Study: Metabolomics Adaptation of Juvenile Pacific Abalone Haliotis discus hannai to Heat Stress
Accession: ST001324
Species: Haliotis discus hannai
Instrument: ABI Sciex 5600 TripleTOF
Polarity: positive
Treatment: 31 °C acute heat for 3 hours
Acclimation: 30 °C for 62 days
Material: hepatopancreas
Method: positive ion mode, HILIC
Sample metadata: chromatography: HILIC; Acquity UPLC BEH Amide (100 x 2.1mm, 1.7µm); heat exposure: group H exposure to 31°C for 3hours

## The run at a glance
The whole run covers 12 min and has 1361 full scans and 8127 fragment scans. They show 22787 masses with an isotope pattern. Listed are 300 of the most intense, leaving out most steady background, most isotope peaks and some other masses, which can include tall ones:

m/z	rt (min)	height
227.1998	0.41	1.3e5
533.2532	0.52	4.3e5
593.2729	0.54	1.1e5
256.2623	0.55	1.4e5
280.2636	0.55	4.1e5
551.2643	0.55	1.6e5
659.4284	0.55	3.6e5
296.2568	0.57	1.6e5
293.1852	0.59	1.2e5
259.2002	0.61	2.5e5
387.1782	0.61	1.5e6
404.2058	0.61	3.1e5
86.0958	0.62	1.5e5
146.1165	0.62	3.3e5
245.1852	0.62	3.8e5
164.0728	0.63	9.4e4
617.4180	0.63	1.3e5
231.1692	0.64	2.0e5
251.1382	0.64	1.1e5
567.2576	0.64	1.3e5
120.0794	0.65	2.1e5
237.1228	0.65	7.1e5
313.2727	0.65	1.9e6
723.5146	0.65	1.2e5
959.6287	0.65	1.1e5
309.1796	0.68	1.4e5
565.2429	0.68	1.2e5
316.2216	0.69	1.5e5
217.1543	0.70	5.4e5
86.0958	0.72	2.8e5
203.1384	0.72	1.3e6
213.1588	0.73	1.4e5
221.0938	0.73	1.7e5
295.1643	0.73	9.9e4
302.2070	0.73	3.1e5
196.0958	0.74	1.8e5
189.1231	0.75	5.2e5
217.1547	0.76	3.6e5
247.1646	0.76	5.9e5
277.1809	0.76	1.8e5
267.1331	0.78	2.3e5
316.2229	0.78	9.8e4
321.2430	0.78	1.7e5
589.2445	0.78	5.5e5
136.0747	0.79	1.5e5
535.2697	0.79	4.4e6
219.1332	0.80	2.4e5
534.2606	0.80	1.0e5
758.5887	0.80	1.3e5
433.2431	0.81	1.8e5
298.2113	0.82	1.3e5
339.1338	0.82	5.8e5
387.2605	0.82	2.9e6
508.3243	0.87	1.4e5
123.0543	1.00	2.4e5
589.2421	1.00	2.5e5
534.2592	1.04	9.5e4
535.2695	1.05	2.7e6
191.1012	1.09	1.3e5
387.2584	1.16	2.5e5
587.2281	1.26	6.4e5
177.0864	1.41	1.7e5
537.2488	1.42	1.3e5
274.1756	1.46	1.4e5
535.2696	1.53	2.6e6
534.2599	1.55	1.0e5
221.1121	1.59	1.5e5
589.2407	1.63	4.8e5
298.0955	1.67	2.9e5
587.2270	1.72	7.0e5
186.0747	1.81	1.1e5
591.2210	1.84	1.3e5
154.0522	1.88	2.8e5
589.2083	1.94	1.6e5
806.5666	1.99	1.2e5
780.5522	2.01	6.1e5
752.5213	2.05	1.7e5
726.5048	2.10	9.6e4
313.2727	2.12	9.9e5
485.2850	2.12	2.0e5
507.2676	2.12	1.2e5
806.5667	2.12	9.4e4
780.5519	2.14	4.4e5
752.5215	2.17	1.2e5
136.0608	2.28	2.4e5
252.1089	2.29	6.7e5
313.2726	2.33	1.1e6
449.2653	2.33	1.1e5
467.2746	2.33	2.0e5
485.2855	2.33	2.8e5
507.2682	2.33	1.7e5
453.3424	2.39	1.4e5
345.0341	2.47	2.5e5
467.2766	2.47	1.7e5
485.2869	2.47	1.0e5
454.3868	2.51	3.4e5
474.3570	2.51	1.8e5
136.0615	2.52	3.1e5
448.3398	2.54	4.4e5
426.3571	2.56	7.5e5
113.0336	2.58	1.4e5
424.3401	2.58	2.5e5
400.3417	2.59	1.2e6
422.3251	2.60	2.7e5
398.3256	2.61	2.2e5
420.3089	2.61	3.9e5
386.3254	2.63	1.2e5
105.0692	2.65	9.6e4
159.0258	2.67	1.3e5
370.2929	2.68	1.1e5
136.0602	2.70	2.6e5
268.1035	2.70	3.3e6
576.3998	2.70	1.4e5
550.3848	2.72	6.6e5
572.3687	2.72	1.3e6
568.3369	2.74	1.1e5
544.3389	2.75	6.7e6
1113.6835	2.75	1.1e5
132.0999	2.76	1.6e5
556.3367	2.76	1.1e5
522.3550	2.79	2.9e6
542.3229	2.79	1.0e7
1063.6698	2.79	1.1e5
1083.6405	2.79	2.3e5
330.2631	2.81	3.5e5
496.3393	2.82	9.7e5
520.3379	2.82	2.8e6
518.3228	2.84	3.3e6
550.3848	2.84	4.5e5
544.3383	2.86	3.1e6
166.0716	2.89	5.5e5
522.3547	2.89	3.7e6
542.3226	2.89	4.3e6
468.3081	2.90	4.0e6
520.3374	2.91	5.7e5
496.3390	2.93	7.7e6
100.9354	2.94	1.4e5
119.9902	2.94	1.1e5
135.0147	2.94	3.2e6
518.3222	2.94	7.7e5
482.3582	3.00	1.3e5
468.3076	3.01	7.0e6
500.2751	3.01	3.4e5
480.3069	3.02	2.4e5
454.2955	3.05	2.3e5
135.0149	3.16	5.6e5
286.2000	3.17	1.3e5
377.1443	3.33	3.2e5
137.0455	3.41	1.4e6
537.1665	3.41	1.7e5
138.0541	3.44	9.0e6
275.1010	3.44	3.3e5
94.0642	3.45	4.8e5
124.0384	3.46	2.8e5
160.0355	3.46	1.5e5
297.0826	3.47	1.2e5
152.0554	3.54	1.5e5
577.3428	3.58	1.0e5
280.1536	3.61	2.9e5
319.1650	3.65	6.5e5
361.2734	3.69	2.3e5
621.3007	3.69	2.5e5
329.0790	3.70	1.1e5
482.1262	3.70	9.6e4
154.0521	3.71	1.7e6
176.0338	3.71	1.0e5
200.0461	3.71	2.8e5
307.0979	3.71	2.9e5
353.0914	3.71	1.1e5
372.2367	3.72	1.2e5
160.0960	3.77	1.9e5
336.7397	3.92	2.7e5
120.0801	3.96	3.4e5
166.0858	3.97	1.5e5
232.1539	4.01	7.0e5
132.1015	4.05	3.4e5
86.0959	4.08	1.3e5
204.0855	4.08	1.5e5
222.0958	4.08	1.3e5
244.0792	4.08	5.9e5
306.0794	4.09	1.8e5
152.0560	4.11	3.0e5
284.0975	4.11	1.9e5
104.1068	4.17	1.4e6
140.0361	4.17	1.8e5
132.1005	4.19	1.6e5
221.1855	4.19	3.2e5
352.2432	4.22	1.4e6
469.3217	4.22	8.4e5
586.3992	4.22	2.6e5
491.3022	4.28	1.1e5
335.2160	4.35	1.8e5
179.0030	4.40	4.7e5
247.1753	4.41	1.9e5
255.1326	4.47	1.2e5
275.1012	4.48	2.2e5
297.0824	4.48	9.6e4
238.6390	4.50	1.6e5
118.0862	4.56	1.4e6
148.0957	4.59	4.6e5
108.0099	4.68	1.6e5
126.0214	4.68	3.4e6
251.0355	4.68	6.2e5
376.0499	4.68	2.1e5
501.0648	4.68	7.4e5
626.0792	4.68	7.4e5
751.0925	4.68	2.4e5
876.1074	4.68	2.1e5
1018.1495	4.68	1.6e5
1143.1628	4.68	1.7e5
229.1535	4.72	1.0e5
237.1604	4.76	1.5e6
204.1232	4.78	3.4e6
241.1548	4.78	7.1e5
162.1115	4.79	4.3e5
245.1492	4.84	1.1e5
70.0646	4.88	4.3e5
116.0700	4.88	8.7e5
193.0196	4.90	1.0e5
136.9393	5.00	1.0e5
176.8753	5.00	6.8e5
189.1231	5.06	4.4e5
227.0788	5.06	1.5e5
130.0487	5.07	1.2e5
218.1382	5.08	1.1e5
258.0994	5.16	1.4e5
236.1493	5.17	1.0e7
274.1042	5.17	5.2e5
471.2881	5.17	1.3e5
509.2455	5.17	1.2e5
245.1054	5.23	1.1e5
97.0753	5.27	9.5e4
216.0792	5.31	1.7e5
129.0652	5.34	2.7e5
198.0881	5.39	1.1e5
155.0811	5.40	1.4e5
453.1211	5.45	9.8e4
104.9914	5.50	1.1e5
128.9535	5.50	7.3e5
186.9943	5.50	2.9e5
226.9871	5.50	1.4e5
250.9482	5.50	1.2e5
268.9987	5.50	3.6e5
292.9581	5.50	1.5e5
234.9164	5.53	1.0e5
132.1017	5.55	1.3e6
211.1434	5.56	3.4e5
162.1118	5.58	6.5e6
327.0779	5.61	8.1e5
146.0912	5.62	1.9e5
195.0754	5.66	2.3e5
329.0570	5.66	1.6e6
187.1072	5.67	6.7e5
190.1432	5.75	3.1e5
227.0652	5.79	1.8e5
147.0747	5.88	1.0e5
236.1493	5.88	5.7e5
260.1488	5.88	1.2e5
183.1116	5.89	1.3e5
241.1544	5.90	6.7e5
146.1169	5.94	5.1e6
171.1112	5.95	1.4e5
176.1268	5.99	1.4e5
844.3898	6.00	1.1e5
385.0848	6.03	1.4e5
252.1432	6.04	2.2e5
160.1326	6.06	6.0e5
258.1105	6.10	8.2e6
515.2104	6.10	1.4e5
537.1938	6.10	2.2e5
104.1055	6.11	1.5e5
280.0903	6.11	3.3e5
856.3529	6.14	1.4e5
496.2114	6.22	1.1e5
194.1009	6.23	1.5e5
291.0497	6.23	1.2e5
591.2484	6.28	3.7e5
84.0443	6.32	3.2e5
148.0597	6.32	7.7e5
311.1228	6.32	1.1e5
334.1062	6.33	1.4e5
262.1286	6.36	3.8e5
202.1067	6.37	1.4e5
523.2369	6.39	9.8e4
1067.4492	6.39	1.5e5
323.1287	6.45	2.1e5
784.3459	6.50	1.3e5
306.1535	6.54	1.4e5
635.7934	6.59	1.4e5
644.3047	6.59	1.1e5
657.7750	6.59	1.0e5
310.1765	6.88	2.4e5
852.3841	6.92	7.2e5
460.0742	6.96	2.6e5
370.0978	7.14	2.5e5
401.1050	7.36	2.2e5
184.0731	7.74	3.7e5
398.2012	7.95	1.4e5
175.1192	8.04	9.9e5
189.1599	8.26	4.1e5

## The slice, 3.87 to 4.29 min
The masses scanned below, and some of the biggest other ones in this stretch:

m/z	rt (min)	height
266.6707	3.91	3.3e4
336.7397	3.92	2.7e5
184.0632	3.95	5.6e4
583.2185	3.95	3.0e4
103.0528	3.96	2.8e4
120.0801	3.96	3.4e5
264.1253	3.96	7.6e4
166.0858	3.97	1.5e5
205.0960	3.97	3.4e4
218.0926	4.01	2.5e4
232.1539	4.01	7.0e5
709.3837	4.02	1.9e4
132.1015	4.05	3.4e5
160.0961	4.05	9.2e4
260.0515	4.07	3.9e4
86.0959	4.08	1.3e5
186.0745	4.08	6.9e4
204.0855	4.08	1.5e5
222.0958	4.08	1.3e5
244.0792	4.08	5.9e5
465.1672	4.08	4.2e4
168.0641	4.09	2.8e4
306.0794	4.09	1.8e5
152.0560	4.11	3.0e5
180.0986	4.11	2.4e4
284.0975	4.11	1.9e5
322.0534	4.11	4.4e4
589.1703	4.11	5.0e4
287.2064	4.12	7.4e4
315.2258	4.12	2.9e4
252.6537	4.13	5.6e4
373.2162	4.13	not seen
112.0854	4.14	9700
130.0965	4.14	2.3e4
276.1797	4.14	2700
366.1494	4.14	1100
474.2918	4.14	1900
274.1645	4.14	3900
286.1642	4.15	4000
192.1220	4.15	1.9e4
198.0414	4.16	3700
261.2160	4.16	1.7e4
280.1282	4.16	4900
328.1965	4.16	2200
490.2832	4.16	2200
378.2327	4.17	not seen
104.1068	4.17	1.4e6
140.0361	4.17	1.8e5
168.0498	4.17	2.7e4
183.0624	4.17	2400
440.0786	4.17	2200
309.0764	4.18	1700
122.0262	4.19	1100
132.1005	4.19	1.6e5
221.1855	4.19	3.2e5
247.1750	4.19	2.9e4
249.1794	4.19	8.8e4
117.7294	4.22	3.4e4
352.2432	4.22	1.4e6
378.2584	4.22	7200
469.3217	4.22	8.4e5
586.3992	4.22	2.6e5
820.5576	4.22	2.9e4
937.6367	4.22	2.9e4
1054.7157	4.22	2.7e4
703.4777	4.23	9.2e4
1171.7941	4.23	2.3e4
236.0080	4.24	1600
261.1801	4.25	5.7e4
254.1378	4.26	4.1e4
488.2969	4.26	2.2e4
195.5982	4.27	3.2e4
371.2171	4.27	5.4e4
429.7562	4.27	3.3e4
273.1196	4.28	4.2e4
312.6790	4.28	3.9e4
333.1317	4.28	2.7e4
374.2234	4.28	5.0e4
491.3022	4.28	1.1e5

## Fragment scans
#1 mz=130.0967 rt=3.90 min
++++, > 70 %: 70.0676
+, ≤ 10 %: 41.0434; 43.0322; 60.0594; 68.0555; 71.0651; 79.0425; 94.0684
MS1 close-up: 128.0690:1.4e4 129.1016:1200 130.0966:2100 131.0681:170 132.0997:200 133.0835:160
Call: C5H12N3O+; most likely C5H11N3O as [M+H]+. No structure assigned. Much of the strong signal is not assigned to this ion.

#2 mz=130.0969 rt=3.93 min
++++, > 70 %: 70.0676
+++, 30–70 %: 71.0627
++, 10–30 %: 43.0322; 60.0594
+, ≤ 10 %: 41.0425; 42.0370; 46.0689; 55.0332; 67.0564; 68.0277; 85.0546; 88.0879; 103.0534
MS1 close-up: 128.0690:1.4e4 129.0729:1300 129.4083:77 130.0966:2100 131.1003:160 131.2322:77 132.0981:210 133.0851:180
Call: C5H12N3O+; most likely C5H11N3O as [M+H]+. No structure assigned. Much of the strong signal is not assigned to this ion.

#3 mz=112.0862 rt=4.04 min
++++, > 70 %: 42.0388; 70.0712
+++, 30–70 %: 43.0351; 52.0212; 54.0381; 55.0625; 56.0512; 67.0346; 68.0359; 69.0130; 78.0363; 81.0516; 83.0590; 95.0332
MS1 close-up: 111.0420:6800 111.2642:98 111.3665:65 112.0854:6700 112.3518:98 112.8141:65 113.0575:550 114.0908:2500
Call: Ion formula probably C5H10N3+. Another ion of the same compound would help confirm this. Much of the strong signal is not assigned to this ion.

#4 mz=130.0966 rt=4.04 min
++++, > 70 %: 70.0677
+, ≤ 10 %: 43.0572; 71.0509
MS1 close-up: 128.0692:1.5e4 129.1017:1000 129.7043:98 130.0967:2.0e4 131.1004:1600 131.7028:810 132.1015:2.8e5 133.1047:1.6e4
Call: C5H12N3O+; most likely C5H11N3O as [M+H]+. No structure assigned. Much of the strong signal is not assigned to this ion.

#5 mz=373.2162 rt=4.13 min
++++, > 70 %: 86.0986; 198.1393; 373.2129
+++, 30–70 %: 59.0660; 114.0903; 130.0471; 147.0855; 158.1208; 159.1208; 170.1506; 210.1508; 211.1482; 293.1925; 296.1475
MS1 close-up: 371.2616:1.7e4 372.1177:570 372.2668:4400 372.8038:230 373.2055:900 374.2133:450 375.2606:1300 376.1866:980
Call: By mass alone: 86.0986 C5H12N+. Possible markers: 86.0986 (leucine or isoleucine immonium). No confident formula. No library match.

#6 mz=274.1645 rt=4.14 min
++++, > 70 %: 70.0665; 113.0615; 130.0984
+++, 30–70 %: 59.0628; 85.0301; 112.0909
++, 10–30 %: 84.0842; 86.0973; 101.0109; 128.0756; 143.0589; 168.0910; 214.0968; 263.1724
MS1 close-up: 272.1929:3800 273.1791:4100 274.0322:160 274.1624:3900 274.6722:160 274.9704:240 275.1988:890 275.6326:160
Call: Lipid: CAR 6:1;O (C13H23NO5, [M+H]+).
Assigned peaks: m/z 70.0665 C4H8N+; m/z 85.0301 C4H5O2+; m/z 86.0973 C5H12N+; m/z 113.0615 C6H9O2+

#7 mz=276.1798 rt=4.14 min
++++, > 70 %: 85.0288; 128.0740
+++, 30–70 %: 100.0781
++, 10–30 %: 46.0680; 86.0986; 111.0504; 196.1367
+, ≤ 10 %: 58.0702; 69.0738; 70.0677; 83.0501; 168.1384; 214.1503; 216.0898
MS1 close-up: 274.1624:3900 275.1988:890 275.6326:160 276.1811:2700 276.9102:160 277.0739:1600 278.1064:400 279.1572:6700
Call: Lipid: CAR 6:0;O (C13H25NO5, [M+H]+).
Assigned peaks: m/z 83.0501 C5H7O+; m/z 85.0288 C4H5O2+; m/z 86.0986 C5H12N+; m/z 168.1384 C10H18NO+; m/z 196.1367 C11H18NO2+

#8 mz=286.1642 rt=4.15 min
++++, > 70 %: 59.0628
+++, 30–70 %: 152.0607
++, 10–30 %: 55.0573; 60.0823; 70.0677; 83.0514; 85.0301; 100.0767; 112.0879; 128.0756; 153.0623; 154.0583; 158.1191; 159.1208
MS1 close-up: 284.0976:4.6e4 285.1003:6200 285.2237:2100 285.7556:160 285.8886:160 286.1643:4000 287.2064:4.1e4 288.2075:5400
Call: Ion formula probably C14H24NO5+. This spectrum alone may not be enough to confirm it.

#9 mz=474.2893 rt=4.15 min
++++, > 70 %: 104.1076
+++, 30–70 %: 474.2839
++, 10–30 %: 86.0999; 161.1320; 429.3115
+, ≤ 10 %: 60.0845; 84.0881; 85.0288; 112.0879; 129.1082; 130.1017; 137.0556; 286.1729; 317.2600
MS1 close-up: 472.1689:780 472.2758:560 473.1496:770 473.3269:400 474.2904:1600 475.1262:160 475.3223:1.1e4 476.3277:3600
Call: Ion formula probably C21H40N5O7+. This spectrum alone may not be enough to confirm it.
Assigned peaks: m/z 104.1076 C5H14NO+; m/z 286.1729 C8H24N5O6+

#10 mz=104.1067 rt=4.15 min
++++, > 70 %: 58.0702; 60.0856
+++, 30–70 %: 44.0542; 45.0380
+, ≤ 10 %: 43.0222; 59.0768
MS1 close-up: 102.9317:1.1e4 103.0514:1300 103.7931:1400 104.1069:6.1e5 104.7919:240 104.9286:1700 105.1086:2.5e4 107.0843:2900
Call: Ion formula probably C5H14NO+. Another ion of the same compound would help confirm this. Much of the strong signal is not assigned to this ion.

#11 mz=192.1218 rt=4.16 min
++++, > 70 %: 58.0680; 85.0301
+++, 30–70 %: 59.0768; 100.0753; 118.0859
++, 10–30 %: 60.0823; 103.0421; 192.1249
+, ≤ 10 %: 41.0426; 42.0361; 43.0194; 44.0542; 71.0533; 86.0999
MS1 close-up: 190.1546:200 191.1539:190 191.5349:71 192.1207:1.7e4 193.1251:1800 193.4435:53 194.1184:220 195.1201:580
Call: By mass alone: 118.0859 C5H12NO2+. No confident formula. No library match.

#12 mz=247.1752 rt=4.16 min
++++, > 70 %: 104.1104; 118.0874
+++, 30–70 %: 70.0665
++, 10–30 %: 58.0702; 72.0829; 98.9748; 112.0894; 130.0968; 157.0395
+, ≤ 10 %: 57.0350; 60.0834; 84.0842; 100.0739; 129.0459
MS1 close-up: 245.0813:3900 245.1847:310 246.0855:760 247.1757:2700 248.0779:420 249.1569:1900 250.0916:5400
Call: By mass alone: 118.0874 C5H12NO2+, 57.0350 C3H5O+. No confident formula. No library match.

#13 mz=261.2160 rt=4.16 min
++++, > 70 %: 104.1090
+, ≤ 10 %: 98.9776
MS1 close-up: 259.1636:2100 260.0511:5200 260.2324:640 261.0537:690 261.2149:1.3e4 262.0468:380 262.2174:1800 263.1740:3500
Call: Candidate ion formulas, none certain: C13H29N2O3+, score 0.42. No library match.

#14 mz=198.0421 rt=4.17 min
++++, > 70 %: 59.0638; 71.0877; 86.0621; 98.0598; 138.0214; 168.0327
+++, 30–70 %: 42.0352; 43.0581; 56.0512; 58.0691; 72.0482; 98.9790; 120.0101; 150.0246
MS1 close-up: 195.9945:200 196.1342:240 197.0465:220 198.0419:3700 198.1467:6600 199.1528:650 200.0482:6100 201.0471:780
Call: Mass differences fit CH2O to 168.0327. By mass alone: 56.0512 C3H6N+, 42.0352 C2H4N+. Candidate ion formulas, none certain: C7H9N3O2P+, score 0.09. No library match. The spectrum may be mixed.

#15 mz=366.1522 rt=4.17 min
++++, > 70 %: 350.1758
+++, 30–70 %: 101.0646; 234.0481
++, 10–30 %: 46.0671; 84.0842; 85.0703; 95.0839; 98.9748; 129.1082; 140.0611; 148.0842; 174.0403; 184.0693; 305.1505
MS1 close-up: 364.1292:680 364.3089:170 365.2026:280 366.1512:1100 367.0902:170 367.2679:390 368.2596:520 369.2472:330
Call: By mass alone: 46.0671 C2H8N+. No confident formula. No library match.

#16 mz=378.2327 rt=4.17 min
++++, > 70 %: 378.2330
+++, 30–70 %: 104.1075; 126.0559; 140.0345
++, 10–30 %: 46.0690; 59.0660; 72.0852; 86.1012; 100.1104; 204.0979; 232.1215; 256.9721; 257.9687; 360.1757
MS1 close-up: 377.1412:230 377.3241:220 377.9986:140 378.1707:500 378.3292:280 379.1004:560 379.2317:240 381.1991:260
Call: By mass alone: 104.1075 C5H14NO+. Possible markers: 104.1075 (choline). No confident formula. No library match.

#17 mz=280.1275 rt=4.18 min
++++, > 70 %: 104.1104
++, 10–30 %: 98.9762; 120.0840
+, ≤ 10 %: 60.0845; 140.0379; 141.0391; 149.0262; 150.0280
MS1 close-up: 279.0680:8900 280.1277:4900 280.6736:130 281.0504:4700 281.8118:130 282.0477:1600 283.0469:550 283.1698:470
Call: Ion formula probably C13H18N3O4+. This spectrum alone may not be enough to confirm it. Much of the strong signal is not assigned to this ion.

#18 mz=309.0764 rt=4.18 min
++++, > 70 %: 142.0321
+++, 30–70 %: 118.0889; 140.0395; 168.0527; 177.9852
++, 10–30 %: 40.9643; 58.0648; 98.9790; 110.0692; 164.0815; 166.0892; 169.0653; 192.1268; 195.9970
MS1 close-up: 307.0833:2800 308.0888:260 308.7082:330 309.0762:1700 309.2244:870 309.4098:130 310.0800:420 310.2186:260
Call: By mass alone: 58.0648 C3H8N+. No confident formula. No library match.

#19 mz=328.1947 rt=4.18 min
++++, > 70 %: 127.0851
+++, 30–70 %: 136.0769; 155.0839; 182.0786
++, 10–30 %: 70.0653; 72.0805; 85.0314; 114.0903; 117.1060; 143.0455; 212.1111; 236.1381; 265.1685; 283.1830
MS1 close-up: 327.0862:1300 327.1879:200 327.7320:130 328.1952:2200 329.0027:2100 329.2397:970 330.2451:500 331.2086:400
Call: By mass alone: 72.0805 C4H10N+, 70.0653 C4H8N+. Possible markers: 70.0653 (proline immonium). No confident formula. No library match.

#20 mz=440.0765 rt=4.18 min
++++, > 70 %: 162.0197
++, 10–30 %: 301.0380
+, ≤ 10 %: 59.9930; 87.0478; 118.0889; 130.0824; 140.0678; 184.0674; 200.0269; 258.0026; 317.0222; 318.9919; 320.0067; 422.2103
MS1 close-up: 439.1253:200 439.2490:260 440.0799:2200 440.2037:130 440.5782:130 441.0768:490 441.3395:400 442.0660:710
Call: Candidate ion formulas, none certain: C14H22N3O9S2+, score 0.18. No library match.

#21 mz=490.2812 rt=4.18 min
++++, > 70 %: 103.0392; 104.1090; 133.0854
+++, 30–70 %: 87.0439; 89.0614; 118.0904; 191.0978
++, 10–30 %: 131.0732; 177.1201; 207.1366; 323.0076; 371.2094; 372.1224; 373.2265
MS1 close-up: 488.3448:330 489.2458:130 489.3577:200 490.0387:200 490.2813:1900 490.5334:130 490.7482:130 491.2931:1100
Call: By mass alone: 104.1090 C5H14NO+, 103.0392 C4H7O3+, 89.0614 C4H9O2+, 87.0439 C4H7O2+. Possible markers: 104.1090 (choline), 89.0614 (polyethylene glycol unit). No confident formula. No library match.

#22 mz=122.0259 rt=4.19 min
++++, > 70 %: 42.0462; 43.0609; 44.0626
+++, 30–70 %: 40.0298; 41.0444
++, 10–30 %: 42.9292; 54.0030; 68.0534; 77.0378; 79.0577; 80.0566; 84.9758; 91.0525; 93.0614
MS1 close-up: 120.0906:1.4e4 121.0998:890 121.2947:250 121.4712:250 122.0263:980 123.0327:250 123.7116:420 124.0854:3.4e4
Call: Ion formula probably C3H8NO2S+. Another ion of the same compound would help confirm this. Much of the strong signal is not assigned to this ion.

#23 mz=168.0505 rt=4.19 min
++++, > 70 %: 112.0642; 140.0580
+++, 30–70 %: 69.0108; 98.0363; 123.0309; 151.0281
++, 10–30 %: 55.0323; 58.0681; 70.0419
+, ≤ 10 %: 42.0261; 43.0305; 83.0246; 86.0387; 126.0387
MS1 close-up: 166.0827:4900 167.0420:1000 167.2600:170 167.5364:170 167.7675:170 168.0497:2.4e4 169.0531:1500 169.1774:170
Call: Composition C5H6N5O2+; not identified further.
Assigned peaks: m/z 83.0246 C3H3N2O+; m/z 98.0363 C3H4N3O+; m/z 123.0309 C4H3N4O+

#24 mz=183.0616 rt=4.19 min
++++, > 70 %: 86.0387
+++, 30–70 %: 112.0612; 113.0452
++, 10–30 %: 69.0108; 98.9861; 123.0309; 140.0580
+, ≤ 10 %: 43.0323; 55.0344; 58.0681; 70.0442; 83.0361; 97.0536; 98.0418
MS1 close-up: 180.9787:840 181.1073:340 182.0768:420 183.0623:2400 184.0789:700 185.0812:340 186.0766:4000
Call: Ion formula probably C5H7N6O2+. This spectrum alone may not be enough to confirm it. Much of the strong signal is not assigned to this ion.

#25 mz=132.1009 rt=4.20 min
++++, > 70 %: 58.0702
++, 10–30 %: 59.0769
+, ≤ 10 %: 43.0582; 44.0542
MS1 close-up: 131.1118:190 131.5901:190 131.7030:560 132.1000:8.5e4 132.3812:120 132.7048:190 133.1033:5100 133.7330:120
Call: Composition C6H14NO2+; not identified further. This scan alone may not settle the call. Much of the strong signal is not assigned to this ion.

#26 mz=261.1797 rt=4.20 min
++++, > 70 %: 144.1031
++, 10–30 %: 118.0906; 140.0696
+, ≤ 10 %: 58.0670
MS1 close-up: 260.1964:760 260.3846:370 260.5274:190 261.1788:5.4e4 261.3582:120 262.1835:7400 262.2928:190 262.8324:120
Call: Composition C12H25N2O4+; not identified further.
Assigned peaks: m/z 144.1031 C7H14NO2+

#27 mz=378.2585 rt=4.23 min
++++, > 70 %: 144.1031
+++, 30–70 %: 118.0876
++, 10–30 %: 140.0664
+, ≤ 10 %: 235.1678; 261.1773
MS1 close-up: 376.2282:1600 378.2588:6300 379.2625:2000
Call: Candidate ion formulas, none certain: C17H36N3O6+, score 0.73. The first would be C17H35N3O6 as [M+H]+. If C17H36N3O6+: fragment formulas: 144.1031 C7H14NO2+, 118.0876 C5H12NO2+. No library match.

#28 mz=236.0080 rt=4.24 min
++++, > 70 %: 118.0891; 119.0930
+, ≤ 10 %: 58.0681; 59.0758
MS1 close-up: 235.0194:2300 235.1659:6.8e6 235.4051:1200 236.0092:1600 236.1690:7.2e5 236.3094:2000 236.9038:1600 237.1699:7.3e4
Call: Ion formula probably C3H12NO7P2+. Much of the strong signal is not assigned to this ion. The spectrum may be mixed.

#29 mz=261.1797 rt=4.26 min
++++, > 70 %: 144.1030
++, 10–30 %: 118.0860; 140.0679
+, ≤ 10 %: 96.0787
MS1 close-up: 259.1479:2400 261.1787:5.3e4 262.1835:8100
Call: Ion formula probably C12H25N2O4+.
Assigned peaks: m/z 118.0860 C5H12NO2+; m/z 144.1030 C7H14NO2+

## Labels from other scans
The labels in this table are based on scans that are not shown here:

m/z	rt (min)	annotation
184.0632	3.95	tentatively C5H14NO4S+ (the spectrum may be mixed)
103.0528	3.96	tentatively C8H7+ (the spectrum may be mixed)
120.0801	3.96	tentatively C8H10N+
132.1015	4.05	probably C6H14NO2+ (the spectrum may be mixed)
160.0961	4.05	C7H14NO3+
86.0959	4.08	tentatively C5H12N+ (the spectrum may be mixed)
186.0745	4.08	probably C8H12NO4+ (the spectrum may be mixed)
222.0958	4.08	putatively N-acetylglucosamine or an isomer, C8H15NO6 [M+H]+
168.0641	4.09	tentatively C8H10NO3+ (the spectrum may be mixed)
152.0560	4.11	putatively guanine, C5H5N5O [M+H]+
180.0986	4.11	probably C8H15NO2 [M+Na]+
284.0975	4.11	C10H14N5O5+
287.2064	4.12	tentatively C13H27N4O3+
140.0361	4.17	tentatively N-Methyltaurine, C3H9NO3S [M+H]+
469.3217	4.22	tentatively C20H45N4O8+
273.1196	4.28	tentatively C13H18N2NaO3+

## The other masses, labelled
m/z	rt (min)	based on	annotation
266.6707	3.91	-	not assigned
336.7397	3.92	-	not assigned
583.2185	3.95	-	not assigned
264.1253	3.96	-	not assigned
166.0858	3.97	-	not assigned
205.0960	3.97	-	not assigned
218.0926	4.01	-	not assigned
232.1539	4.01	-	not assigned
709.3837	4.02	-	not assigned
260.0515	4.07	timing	probably [M+K]+ of the molecule that gives 222.0958 (putatively N-acetylglucosamine or an isomer)
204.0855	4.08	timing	probably [M+H-H2O]+ of the molecule that gives 222.0958 (putatively N-acetylglucosamine or an isomer)
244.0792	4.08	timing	probably [M+Na]+ of the molecule that gives 222.0958 (putatively N-acetylglucosamine or an isomer)
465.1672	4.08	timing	probably [2M+Na]+ of the molecule that gives 222.0958 (putatively N-acetylglucosamine or an isomer)
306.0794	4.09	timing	probably [M+Na]+ of the molecule that gives 284.0975 (C10H13N5O5)
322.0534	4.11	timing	probably [M+K]+ of the molecule that gives 284.0975 (C10H13N5O5)
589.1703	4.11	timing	probably [2M+Na]+ of the molecule that gives 284.0975 (C10H13N5O5)
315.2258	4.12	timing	probably [2M+H]+ of the molecule that gives 180.0986 (C8H15NO2)
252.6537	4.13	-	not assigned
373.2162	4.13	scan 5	not assigned
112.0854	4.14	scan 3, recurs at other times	tentatively C5H10N3+ (the spectrum may be mixed) (perhaps background, or a peak's tail)
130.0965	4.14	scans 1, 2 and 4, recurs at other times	probably C5H11N3O [M+H]+ (the spectrum may be mixed) (perhaps background, or a peak's tail)
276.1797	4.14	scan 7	CAR 6:0;O, C13H25NO5 [M+H]+
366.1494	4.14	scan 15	not assigned
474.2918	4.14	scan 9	tentatively C21H40N5O7+
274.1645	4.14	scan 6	CAR 6:1;O, C13H23NO5 [M+H]+
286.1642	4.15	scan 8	tentatively C14H24NO5+
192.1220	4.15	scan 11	not assigned
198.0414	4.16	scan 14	not assigned
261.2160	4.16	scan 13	not assigned
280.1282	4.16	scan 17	tentatively C13H18N3O4+ (the spectrum may be mixed)
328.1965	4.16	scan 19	not assigned
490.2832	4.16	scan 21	not assigned
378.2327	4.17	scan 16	not assigned
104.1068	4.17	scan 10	tentatively C5H14NO+ (the spectrum may be mixed)
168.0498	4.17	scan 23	C5H6N5O2+
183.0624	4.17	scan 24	tentatively C5H7N6O2+ (the spectrum may be mixed)
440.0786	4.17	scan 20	not assigned
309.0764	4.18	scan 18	not assigned
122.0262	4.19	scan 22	tentatively C3H8NO2S+ (the spectrum may be mixed)
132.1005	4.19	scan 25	probably C6H14NO2+ (the spectrum may be mixed)
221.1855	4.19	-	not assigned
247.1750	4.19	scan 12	not assigned
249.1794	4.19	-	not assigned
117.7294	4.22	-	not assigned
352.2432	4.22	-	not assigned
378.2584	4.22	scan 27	not assigned
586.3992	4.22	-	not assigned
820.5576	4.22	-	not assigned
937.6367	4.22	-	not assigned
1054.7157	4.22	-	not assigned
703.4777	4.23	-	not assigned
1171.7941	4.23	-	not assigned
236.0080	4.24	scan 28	tentatively C3H12NO7P2+ (the spectrum may be mixed)
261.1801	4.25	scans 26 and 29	C12H25N2O4+
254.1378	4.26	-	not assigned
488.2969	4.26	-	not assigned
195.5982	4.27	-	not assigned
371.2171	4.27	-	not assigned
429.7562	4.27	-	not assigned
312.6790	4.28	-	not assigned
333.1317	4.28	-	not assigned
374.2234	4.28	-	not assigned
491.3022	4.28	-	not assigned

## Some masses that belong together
- At 4.08 min, 5 masses probably come from one molecule, putatively N-acetylglucosamine or an isomer (C8H15NO6): 222.0958 [M+H]+, 244.0792 [M+Na]+, 260.0515 [M+K]+, 204.0855 [M+H-H2O]+ and 465.1672 [2M+Na]+.
- At 4.11 min, 2 masses probably come from one molecule, C8H15NO2: 180.0986 [M+Na]+ and 315.2258 [2M+H]+.
- At 4.11 min, 4 masses probably come from one molecule, C10H13N5O5: 284.0975 [M+H]+, 306.0794 [M+Na]+, 322.0534 [M+K]+ and 589.1703 [2M+Na]+.